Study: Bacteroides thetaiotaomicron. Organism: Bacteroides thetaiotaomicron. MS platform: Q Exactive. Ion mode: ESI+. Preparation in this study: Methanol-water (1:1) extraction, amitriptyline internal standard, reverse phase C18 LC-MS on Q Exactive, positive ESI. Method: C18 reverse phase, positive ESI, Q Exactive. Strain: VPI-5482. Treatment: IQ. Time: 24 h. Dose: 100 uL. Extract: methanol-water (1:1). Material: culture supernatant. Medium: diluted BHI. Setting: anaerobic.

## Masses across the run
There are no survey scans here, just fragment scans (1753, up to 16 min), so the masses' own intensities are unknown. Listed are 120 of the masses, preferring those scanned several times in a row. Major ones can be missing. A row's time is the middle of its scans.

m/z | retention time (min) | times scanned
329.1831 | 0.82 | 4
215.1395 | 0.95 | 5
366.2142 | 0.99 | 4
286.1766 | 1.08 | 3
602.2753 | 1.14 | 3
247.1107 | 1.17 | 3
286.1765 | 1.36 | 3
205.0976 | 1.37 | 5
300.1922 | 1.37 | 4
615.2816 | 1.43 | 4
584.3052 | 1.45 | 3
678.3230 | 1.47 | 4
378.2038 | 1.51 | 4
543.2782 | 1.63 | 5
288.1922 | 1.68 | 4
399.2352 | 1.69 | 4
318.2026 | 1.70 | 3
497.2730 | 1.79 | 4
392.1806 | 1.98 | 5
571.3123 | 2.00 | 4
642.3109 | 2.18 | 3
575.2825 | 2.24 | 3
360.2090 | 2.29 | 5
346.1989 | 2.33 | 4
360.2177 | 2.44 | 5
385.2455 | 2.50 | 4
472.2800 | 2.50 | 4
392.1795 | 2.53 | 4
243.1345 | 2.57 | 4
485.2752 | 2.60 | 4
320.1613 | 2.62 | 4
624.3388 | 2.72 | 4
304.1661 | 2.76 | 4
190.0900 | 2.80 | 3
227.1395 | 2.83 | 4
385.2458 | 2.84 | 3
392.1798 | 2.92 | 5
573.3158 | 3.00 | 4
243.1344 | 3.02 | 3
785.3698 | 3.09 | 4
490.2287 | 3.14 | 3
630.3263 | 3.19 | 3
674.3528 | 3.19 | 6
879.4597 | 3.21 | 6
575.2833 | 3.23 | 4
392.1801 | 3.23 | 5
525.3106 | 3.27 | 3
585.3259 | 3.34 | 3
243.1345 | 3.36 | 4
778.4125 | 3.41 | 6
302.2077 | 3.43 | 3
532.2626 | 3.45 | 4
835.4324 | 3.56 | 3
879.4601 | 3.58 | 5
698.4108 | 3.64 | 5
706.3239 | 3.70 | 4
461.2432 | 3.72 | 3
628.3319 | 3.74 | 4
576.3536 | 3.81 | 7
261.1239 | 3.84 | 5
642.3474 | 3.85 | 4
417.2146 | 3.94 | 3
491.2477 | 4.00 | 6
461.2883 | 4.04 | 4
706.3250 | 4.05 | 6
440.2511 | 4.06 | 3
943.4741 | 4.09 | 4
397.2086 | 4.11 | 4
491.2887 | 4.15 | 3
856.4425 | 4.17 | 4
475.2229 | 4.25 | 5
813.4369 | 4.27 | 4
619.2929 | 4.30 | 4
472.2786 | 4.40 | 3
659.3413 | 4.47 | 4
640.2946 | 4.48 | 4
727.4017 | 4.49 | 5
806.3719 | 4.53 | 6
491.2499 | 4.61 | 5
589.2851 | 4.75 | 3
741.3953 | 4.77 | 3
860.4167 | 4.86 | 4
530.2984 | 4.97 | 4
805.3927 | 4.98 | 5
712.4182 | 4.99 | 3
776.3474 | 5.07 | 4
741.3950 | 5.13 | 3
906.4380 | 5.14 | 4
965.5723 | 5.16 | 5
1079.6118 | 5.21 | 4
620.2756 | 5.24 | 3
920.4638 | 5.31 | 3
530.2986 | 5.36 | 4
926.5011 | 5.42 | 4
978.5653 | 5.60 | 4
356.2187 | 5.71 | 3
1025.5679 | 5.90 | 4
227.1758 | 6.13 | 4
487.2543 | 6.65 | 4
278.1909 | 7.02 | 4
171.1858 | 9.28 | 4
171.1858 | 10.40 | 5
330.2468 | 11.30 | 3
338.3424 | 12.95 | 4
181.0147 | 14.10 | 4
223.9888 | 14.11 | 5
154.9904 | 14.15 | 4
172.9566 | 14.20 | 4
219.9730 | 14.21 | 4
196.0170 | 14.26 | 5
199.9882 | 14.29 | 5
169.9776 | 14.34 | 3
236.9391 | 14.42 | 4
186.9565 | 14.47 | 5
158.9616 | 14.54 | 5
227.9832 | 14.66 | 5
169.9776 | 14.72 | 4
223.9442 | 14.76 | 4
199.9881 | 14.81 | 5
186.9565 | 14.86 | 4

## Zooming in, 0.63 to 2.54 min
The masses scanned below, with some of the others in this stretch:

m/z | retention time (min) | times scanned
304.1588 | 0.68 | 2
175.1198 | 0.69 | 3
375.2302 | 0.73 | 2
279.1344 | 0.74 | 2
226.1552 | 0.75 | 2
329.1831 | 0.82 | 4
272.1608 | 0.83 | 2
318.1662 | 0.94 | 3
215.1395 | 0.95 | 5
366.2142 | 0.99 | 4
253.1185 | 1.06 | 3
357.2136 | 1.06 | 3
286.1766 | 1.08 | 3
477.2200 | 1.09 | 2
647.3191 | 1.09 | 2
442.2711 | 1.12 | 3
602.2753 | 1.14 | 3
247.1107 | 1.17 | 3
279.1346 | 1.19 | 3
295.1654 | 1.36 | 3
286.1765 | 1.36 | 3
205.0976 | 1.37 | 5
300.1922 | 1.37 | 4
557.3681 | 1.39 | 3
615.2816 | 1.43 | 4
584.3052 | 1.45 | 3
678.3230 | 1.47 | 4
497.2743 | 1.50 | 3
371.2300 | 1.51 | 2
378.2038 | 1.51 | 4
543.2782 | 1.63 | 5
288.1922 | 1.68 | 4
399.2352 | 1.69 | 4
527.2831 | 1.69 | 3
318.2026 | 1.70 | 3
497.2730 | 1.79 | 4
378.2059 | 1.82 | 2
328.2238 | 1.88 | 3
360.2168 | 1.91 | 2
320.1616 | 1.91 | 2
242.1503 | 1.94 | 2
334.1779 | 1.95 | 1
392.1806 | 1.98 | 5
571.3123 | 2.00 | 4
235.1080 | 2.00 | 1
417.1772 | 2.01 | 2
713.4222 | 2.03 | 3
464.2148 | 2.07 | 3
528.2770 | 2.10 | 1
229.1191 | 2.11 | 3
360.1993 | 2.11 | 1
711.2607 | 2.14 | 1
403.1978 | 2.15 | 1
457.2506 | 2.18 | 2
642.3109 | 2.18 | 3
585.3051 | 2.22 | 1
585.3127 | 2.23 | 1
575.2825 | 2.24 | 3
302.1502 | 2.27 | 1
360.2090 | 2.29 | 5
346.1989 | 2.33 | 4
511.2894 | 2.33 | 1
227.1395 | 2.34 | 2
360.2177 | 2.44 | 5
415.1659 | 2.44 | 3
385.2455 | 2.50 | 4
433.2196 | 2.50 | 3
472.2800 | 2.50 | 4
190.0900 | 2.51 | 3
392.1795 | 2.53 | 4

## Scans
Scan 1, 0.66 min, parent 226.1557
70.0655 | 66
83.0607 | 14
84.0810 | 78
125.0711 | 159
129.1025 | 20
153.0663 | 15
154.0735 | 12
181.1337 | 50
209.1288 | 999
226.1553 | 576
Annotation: Likely formula C11H19N3O2 ([M+H]+, ion C11H20N3O2+). Class: Carboxylic acids and derivatives.
Peak assignments:
  m/z 70.0655 C4H8N+
  m/z 84.0810 C5H10N+
  m/z 125.0711 C6H9N2O+
  m/z 181.1337 C10H17N2O+ (CH3NO lost)
  m/z 209.1288 C11H17N2O2+ (NH3 lost)
  m/z 226.1553 precursor

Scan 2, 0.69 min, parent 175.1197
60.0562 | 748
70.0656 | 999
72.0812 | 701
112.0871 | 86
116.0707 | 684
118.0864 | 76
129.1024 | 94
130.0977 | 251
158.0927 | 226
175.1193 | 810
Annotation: Level 2: Arginine | C6H14N4O2 | [M+H]+ | N=C(N)NCCCC(N)C(=O)O. Class: Organic acids and derivatives > Carboxylic acids and derivatives.
Peak assignments:
  m/z 70.0656 C4H8N+
  m/z 72.0812 C4H10N+
  m/z 112.0871 C5H10N3+ (CH5NO2 lost)
  m/z 116.0707 C5H10NO2+ (CH5N3 lost)
  m/z 130.0977 C5H12N3O+ (CH3NO lost)
  m/z 158.0927 C6H12N3O2+ (NH3 lost)
  m/z 175.1193 precursor

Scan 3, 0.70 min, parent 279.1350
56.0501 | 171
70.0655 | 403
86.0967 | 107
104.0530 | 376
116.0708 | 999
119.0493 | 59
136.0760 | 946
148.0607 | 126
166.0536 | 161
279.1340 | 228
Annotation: tyrosyl-proline, NC(Cc1ccc(O)cc1)C(=O)N1CCCC1C(=O)O or a close isomer (C14H18N2O4, [M+H]+). Class: Carboxylic acids and derivatives.
Peak assignments:
  m/z 56.0501 C3H6N+
  m/z 70.0655 C4H8N+
  m/z 86.0967 C5H12N+
  m/z 116.0708 C5H10NO2+
  m/z 119.0493 C8H7O+
  m/z 136.0760 C8H10NO+
  m/z 148.0607 C5H10NO4+
  m/z 166.0536 C11H6N2+•
  m/z 279.1340 precursor

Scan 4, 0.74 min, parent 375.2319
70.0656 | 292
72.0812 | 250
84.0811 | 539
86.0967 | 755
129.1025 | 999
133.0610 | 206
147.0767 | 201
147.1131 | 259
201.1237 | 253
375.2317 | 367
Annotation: Level 4: C18H34N2O4S | [M+H]+.
Peak assignments:
  m/z 70.0656 C4H8N+
  m/z 72.0812 C4H10N+
  m/z 84.0811 C5H10N+
  m/z 86.0967 C5H12N+
  m/z 129.1025 C6H13N2O+
  m/z 133.0610 C4H9N2O3+
  m/z 147.0767 C5H11N2O3+
  m/z 147.1131 C6H15N2O2+
  m/z 201.1237 C9H17N2O3+
  m/z 375.2317 precursor

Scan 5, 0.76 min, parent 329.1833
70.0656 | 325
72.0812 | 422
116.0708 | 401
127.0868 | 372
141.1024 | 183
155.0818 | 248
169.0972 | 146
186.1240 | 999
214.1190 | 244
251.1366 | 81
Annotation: Likely formula C14H24N4O5 ([M+H]+, ion C14H25N4O5+). Class: Carboxylic acids and derivatives.
Possible structures for C14H24N4O5 [M+H]+ (probability):
  Asn-Val-Pro, CC(C)C(NC(=O)C(N)CC(N)=O)C(=O)N1CCCC1C(=O)O: 35%
  not listed: 65%
Peak assignments:
  m/z 70.0656 C4H8N+
  m/z 72.0812 C4H10N+
  m/z 116.0708 C5H10NO2+
  m/z 127.0868 C6H11N2O+
  m/z 141.1024 C7H13N2O+
  m/z 155.0818 C7H11N2O2+
  m/z 169.0972 C8H13N2O2+
  m/z 186.1240 C8H16N3O2+
  m/z 214.1190 C9H16N3O3+

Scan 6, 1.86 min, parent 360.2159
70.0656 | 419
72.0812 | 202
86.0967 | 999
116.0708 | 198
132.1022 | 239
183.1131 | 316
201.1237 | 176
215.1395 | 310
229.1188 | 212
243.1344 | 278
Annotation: Small ions: 132.1022 C6H14NO2+, 116.0708 C5H10NO2+, 86.0967 C5H12N+, 72.0812 C4H10N+, 70.0656 C4H8N+. Commonly read as 86.0967 (leucine or isoleucine immonium), 70.0656 (proline immonium), though other structures fit. Formula: undetermined. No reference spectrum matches.

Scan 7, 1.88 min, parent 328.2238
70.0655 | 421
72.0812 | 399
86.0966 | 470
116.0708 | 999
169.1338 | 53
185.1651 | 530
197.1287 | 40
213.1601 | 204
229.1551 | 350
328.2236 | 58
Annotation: Likely formula C16H29N3O4 ([M+H]+, ion C16H30N3O4+). Class: Carboxylic acids and derivatives.
Possible structures for C16H29N3O4 [M+H]+ (probability):
  Ile-Val-Pro, CCC(C)C(N)C(=O)NC(C(=O)N1CCCC1C(=O)O)C(C)C: 14%
  Leu-Val-Pro, CC(C)CC(N)C(=O)NC(C(=O)N1CCCC1C(=O)O)C(C)C: 6%
  Val-Ile-Pro, CCC(C)C(NC(=O)C(N)C(C)C)C(=O)N1CCCC1C(=O)O: 6%
  not listed: 74%
Peak assignments:
  m/z 70.0655 C4H8N+
  m/z 72.0812 C4H10N+
  m/z 86.0966 C5H12N+
  m/z 116.0708 C5H10NO2+
  m/z 169.1338 C9H17N2O+
  m/z 185.1651 C10H21N2O+
  m/z 197.1287 C10H17N2O2+
  m/z 213.1601 C11H21N2O2+
  m/z 229.1551 C11H21N2O3+ (C5H9NO lost)
  m/z 328.2236 precursor

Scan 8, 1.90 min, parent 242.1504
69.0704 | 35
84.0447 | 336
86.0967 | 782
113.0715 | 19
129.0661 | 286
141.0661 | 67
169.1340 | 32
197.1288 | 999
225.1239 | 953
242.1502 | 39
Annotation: Tentatively CC(C)CC1NC(=O)C(CCC(N)=O)NC1=O or a related isomer (C11H19N3O3, [M+H]+). Class: Carboxylic acids and derivatives.
Peak assignments:
  m/z 84.0447 C4H6NO+
  m/z 86.0967 C5H12N+
  m/z 129.0661 C5H9N2O2+
  m/z 141.0661 C6H9N2O2+
  m/z 197.1288 C10H17N2O2+ (CH3NO lost)
  m/z 225.1239 C11H17N2O3+ (NH3 lost)
  m/z 242.1502 precursor

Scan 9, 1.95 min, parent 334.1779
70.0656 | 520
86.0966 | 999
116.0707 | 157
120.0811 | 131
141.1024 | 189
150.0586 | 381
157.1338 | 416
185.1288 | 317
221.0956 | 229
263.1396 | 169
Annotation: Tentative composition C17H24N3O4+.
Peak assignments:
  m/z 70.0656 C4H8N+
  m/z 86.0966 C5H12N+
  m/z 116.0707 C5H10NO2+
  m/z 120.0811 C8H10N+
  m/z 141.1024 C7H13N2O+
  m/z 157.1338 C8H17N2O+
  m/z 185.1288 C9H17N2O2+
  m/z 221.0956 C16H13O+
  m/z 263.1396 C14H19N2O3+ (C3H5NO lost)

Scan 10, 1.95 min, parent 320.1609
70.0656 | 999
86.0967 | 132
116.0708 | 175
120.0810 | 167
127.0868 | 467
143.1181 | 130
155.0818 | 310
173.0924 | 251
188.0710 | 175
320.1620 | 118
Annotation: Tentatively Gly-Phe-Pro, NCC(=O)NC(Cc1ccccc1)C(=O)N1CCCC1C(=O)O or a related isomer (C16H21N3O4, [M+H]+).
Possible structures for C16H21N3O4 [M+H]+ (probability):
  Gly-Phe-Pro, NCC(=O)NC(Cc1ccccc1)C(=O)N1CCCC1C(=O)O: 34%
  Gly-Pro-Phe, NCC(=O)N1CCCC1C(=O)NC(Cc1ccccc1)C(=O)O: 15%
  not listed: 51%
Peak assignments:
  m/z 70.0656 C4H8N+
  m/z 86.0967 C5H12N+
  m/z 116.0708 C5H10NO2+
  m/z 120.0810 C8H10N+
  m/z 127.0868 C6H11N2O+
  m/z 143.1181 C7H15N2O+
  m/z 155.0818 C7H11N2O2+
  m/z 173.0924 C7H13N2O3+
  m/z 188.0710 C11H10NO2+
  m/z 320.1620 precursor

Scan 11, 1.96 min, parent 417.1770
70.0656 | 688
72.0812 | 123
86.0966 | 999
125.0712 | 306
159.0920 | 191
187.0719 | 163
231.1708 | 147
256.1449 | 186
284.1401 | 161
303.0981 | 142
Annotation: Likely O=C(O)CC(NC(=O)C(Cc1c[nH]c2ccccc12)NC(=O)C1CCCN1)C(=O)O or a close isomer (C20H24N4O6, [M+H]+). Class: Peptidomimetics.
Peak assignments:
  m/z 70.0656 C4H8N+
  m/z 72.0812 C4H10N+
  m/z 86.0966 C5H12N+
  m/z 125.0712 C6H9N2O+
  m/z 159.0920 C10H11N2+
  m/z 187.0719 C7H11N2O4+
  m/z 256.1449 C15H18N3O+
  m/z 284.1401 C16H18N3O2+
  m/z 303.0981 C15H15N2O5+

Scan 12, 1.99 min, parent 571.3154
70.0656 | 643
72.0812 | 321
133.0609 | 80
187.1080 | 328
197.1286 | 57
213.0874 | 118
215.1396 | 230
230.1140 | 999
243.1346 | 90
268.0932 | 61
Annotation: Small ions: 72.0812 C4H10N+, 70.0656 C4H8N+. Commonly read as 70.0656 (proline immonium), though other structures fit. Formula: undetermined. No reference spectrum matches.

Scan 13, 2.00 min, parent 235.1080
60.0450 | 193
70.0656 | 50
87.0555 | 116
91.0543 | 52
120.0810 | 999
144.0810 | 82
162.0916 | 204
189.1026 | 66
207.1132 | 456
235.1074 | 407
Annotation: Tentatively CYCLO(-PHE-SER), O=C1NC(Cc2ccccc2)C(=O)NC1CO or a related isomer (C12H14N2O3, [M+H]+).
Peak assignments:
  m/z 60.0450 C2H6NO+
  m/z 70.0656 C4H8N+
  m/z 87.0555 C3H7N2O+
  m/z 91.0543 C7H7+
  m/z 120.0810 C8H10N+
  m/z 144.0810 C10H10N+ (C2H5NO3 lost)
  m/z 162.0916 C10H12NO+ (C2H3NO2 lost)
  m/z 189.1026 C11H13N2O+ (CH2O2 lost)
  m/z 207.1132 C11H15N2O2+ (CO lost)
  m/z 235.1074 precursor

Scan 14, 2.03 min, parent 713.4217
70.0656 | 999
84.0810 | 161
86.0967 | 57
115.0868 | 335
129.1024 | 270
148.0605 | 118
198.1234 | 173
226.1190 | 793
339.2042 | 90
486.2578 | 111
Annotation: Likely formula C32H56N8O10 ([M+H]+, ion C32H57N8O10+). Class: Carboxylic acids and derivatives.
Peak assignments:
  m/z 70.0656 C4H8N+
  m/z 84.0810 C5H10N+
  m/z 86.0967 C5H12N+
  m/z 115.0868 C5H11N2O+
  m/z 129.1024 C6H13N2O+
  m/z 148.0605 C5H10NO4+
  m/z 198.1234 C9H16N3O2+
  m/z 226.1190 C10H16N3O3+
  m/z 486.2578 C21H36N5O8+

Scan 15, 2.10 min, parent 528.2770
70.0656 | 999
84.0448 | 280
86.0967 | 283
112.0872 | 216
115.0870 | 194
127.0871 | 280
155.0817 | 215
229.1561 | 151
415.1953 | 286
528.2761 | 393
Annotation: Tentative composition C22H38N7O8+.
Peak assignments:
  m/z 70.0656 C4H8N+
  m/z 84.0448 C4H6NO+
  m/z 86.0967 C5H12N+
  m/z 112.0872 C5H10N3+
  m/z 115.0870 C5H11N2O+
  m/z 127.0871 C6H11N2O+
  m/z 155.0817 C7H11N2O2+
  m/z 528.2761 precursor

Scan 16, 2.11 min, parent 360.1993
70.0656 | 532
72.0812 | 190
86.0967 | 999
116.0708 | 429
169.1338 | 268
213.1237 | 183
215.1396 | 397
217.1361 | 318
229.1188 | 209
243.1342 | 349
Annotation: Small ions: 169.1338 C9H17N2O+, 116.0708 C5H10NO2+, 86.0967 C5H12N+, 72.0812 C4H10N+, 70.0656 C4H8N+. Commonly read as 86.0967 (leucine or isoleucine immonium), 70.0656 (proline immonium), though other structures fit. Formula: undetermined. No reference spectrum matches.

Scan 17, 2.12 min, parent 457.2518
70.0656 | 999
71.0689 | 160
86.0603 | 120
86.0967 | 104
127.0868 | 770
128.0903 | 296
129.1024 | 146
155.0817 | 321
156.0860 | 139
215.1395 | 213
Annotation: Small ions: 155.0817 C7H11N2O2+, 129.1024 C6H13N2O+, 127.0868 C6H11N2O+, 86.0967 C5H12N+, 86.0603 C4H8NO+, 70.0656 C4H8N+. Commonly read as 70.0656 (proline immonium), though other structures fit. Formula: undetermined. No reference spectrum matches.

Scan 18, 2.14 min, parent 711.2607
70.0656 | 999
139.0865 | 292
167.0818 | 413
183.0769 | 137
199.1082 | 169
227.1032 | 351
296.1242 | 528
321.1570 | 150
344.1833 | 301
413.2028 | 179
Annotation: Small ions: 167.0818 C8H11N2O2+, 139.0865 C7H11N2O+, 70.0656 C4H8N+. Commonly read as 70.0656 (proline immonium), though other structures fit. Formula: undetermined. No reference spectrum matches.

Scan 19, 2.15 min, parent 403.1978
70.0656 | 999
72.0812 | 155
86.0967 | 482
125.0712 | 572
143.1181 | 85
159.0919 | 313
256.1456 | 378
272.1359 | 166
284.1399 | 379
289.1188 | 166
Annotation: Likely CC(O)C(NC(=O)C(Cc1c[nH]c2ccccc12)NC(=O)C1CCCN1)C(=O)O or a close isomer (C20H26N4O5, [M+H]+).
Peak assignments:
  m/z 70.0656 C4H8N+
  m/z 72.0812 C4H10N+
  m/z 86.0967 C5H12N+
  m/z 125.0712 C6H9N2O+
  m/z 143.1181 C7H15N2O+
  m/z 159.0919 C10H11N2+
  m/z 256.1456 C15H18N3O+
  m/z 284.1399 C16H18N3O2+
  m/z 289.1188 C15H17N2O4+

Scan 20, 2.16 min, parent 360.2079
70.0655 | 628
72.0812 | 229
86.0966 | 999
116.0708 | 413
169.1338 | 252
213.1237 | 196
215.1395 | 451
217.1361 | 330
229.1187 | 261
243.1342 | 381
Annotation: Small ions: 169.1338 C9H17N2O+, 116.0708 C5H10NO2+, 86.0966 C5H12N+, 72.0812 C4H10N+, 70.0655 C4H8N+. Commonly read as 86.0966 (leucine or isoleucine immonium), 70.0655 (proline immonium), though other structures fit. Formula: undetermined. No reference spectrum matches.

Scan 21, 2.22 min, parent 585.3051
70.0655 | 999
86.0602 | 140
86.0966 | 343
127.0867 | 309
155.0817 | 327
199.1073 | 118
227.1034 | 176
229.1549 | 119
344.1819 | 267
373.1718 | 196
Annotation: Tentative composition C29H41N6O7+. Another ion of the same compound would help confirm this.
Peak assignments:
  m/z 70.0655 C4H8N+
  m/z 86.0602 C4H8NO+
  m/z 86.0966 C5H12N+
  m/z 127.0867 C6H11N2O+
  m/z 155.0817 C7H11N2O2+
  m/z 199.1073 C9H15N2O3+
  m/z 229.1549 C11H21N2O3+
  m/z 344.1819 C15H26N3O6+
  m/z 373.1718 C15H25N4O7+

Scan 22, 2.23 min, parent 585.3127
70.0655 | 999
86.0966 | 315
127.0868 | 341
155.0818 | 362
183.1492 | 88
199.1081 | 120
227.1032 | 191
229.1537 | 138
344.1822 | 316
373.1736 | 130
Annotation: Small ions: 155.0818 C7H11N2O2+, 127.0868 C6H11N2O+, 86.0966 C5H12N+, 70.0655 C4H8N+. Commonly read as 86.0966 (leucine or isoleucine immonium), 70.0655 (proline immonium), though other structures fit. Formula: undetermined. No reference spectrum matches.

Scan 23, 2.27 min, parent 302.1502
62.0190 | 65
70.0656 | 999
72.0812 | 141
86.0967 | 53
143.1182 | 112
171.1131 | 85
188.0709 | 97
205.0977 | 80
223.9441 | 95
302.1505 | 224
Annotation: Likely prolyltryptophan, O=C(O)C(Cc1c[nH]c2ccccc12)NC(=O)C1CCCN1 or a close isomer (C16H19N3O3, [M+H]+). Class: Carboxylic acids and derivatives.
Peak assignments:
  m/z 70.0656 C4H8N+
  m/z 72.0812 C4H10N+
  m/z 86.0967 C5H12N+
  m/z 143.1182 C7H15N2O+
  m/z 171.1131 C8H15N2O2+
  m/z 188.0709 C11H10NO2+
  m/z 205.0977 C11H13N2O2+ (C5H7NO lost)
  m/z 302.1505 precursor

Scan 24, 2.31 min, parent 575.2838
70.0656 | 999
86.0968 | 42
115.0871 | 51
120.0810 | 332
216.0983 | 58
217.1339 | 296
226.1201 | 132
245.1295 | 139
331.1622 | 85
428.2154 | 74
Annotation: Likely NC(=O)CCC(NC(=O)C1CCCN1C(=O)C1CCCN1C(=O)C(N)Cc1ccccc1)C(=O)NC(CO)C(=O)O or a close isomer (C27H38N6O8, [M+H]+). Class: Polypeptides.
Peak assignments:
  m/z 70.0656 C4H8N+
  m/z 86.0968 C5H12N+
  m/z 115.0871 C5H11N2O+
  m/z 120.0810 C8H10N+
  m/z 216.0983 C8H14N3O4+
  m/z 217.1339 C13H17N2O+
  m/z 226.1201 C12H18O4+•
  m/z 245.1295 C14H17N2O2+
  m/z 331.1622 C13H23N4O6+
  m/z 428.2154 C18H30N5O7+

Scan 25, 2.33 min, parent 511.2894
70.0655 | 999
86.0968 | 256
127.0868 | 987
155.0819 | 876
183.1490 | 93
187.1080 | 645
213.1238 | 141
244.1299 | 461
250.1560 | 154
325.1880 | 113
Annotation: Tentative composition C23H39N6O7+.
Possible structures for C23H38N6O7 [M+H]+ (probability):
  CC(C)CC(NC(=O)C1CCCN1C(=O)CN)C(=O)NCC(=O)N1CCCC1C(=O)NC(C)C(=O)O (in silico): 10%
  not listed: 90%
Peak assignments:
  m/z 70.0655 C4H8N+
  m/z 86.0968 C5H12N+
  m/z 127.0868 C6H11N2O+
  m/z 155.0819 C7H11N2O2+
  m/z 183.1490 C10H19N2O+
  m/z 187.1080 C8H15N2O3+
  m/z 213.1238 C10H17N2O3+
  m/z 244.1299 C10H18N3O4+
  m/z 250.1560 C13H20N3O2+
  m/z 325.1880 C15H25N4O4+

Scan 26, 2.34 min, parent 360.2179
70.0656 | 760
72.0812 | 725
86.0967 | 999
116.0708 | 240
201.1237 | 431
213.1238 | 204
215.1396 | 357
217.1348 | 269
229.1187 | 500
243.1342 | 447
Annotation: Small ions: 116.0708 C5H10NO2+, 86.0967 C5H12N+, 72.0812 C4H10N+, 70.0656 C4H8N+. Commonly read as 86.0967 (leucine or isoleucine immonium), 70.0656 (proline immonium), though other structures fit. Formula: undetermined. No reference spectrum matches.

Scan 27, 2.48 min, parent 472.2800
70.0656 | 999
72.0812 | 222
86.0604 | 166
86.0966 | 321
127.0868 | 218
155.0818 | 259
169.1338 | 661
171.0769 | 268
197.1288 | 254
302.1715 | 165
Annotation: Small ions: 171.0769 C7H11N2O3+, 169.1338 C9H17N2O+, 155.0818 C7H11N2O2+, 127.0868 C6H11N2O+, 86.0966 C5H12N+, 86.0604 C4H8NO+, 72.0812 C4H10N+, 70.0656 C4H8N+. Commonly read as 86.0966 (leucine or isoleucine immonium), 70.0656 (proline immonium), though other structures fit. Formula: undetermined. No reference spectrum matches.

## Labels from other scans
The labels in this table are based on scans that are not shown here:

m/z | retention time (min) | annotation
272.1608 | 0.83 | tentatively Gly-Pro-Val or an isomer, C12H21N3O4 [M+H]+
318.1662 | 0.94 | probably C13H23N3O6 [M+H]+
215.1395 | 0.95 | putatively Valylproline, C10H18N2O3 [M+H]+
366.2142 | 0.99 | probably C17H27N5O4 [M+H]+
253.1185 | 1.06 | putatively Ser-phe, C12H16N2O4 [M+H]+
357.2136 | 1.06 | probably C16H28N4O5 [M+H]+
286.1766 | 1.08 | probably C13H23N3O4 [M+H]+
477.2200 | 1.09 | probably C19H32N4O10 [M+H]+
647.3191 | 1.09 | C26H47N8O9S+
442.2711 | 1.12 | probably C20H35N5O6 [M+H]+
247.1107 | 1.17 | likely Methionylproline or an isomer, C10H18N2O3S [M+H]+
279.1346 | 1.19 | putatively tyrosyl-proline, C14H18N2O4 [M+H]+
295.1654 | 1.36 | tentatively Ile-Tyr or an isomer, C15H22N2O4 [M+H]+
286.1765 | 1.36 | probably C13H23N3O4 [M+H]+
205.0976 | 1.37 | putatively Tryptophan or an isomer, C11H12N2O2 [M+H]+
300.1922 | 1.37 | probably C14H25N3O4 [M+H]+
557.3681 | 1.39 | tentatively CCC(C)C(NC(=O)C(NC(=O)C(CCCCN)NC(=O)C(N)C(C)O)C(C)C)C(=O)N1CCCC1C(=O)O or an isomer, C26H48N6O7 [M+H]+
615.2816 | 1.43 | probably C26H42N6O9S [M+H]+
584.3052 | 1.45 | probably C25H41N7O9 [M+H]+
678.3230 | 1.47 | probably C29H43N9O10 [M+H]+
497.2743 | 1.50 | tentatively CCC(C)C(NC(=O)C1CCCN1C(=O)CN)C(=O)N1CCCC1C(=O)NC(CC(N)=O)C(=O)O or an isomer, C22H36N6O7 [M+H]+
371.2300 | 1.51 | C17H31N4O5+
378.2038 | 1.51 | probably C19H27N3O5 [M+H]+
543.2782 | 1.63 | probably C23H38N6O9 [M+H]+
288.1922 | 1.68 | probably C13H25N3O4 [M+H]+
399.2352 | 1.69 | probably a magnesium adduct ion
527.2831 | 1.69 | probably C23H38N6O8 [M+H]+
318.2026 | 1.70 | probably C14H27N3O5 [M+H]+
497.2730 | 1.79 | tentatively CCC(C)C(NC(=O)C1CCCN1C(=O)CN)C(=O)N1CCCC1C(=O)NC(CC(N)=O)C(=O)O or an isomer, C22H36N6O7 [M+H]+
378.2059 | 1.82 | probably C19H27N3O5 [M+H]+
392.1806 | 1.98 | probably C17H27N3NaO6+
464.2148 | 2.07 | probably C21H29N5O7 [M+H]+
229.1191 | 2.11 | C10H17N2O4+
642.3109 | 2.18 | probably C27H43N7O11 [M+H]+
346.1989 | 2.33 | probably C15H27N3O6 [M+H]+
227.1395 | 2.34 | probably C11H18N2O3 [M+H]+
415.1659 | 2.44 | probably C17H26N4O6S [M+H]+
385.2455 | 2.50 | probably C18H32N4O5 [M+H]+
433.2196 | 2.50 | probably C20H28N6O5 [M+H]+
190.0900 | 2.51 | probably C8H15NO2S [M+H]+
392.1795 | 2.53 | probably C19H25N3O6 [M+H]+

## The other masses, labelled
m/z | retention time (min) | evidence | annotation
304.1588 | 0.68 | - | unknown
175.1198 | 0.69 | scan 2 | putatively Arginine, C6H14N4O2 [M+H]+
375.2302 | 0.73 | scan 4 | probably C18H34N2O4S [M+H]+
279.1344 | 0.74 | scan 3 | tyrosyl-proline or an isomer, C14H18N2O4 [M+H]+
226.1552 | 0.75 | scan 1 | probably C11H19N3O2 [M+H]+
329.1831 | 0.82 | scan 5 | probably C14H24N4O5 [M+H]+
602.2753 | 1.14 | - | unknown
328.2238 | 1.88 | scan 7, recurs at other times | probably C16H29N3O4 [M+H]+ (perhaps background, or a peak's tail)
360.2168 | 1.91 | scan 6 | unknown
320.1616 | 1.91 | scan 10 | tentatively Gly-Phe-Pro or an isomer, C16H21N3O4 [M+H]+
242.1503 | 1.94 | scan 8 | tentatively CC(C)CC1NC(=O)C(CCC(N)=O)NC1=O or an isomer, C11H19N3O3 [M+H]+
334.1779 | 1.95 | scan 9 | tentatively C17H24N3O4+
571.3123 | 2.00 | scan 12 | unknown
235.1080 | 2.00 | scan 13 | tentatively CYCLO(-PHE-SER) or an isomer, C12H14N2O3 [M+H]+
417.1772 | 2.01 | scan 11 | likely O=C(O)CC(NC(=O)C(Cc1c[nH]c2ccccc12)NC(=O)C1CCCN1)C(=O)O or an isomer, C20H24N4O6 [M+H]+
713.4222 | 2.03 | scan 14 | probably C32H56N8O10 [M+H]+
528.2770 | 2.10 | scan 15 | tentatively C22H38N7O8+
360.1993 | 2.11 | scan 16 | unknown
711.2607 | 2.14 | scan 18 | unknown
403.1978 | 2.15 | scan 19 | likely CC(O)C(NC(=O)C(Cc1c[nH]c2ccccc12)NC(=O)C1CCCN1)C(=O)O or an isomer, C20H26N4O5 [M+H]+
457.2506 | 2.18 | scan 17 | unknown
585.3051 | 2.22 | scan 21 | tentatively C29H41N6O7+
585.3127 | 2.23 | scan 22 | unknown
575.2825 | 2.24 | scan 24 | likely NC(=O)CCC(NC(=O)C1CCCN1C(=O)C1CCCN1C(=O)C(N)Cc1ccccc1)C(=O)NC(CO)C(=O)O or an isomer, C27H38N6O8 [M+H]+
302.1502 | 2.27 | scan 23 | likely prolyltryptophan or an isomer, C16H19N3O3 [M+H]+
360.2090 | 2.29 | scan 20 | unknown
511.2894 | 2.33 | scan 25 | tentatively C23H39N6O7+
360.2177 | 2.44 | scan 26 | unknown
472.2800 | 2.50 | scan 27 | unknown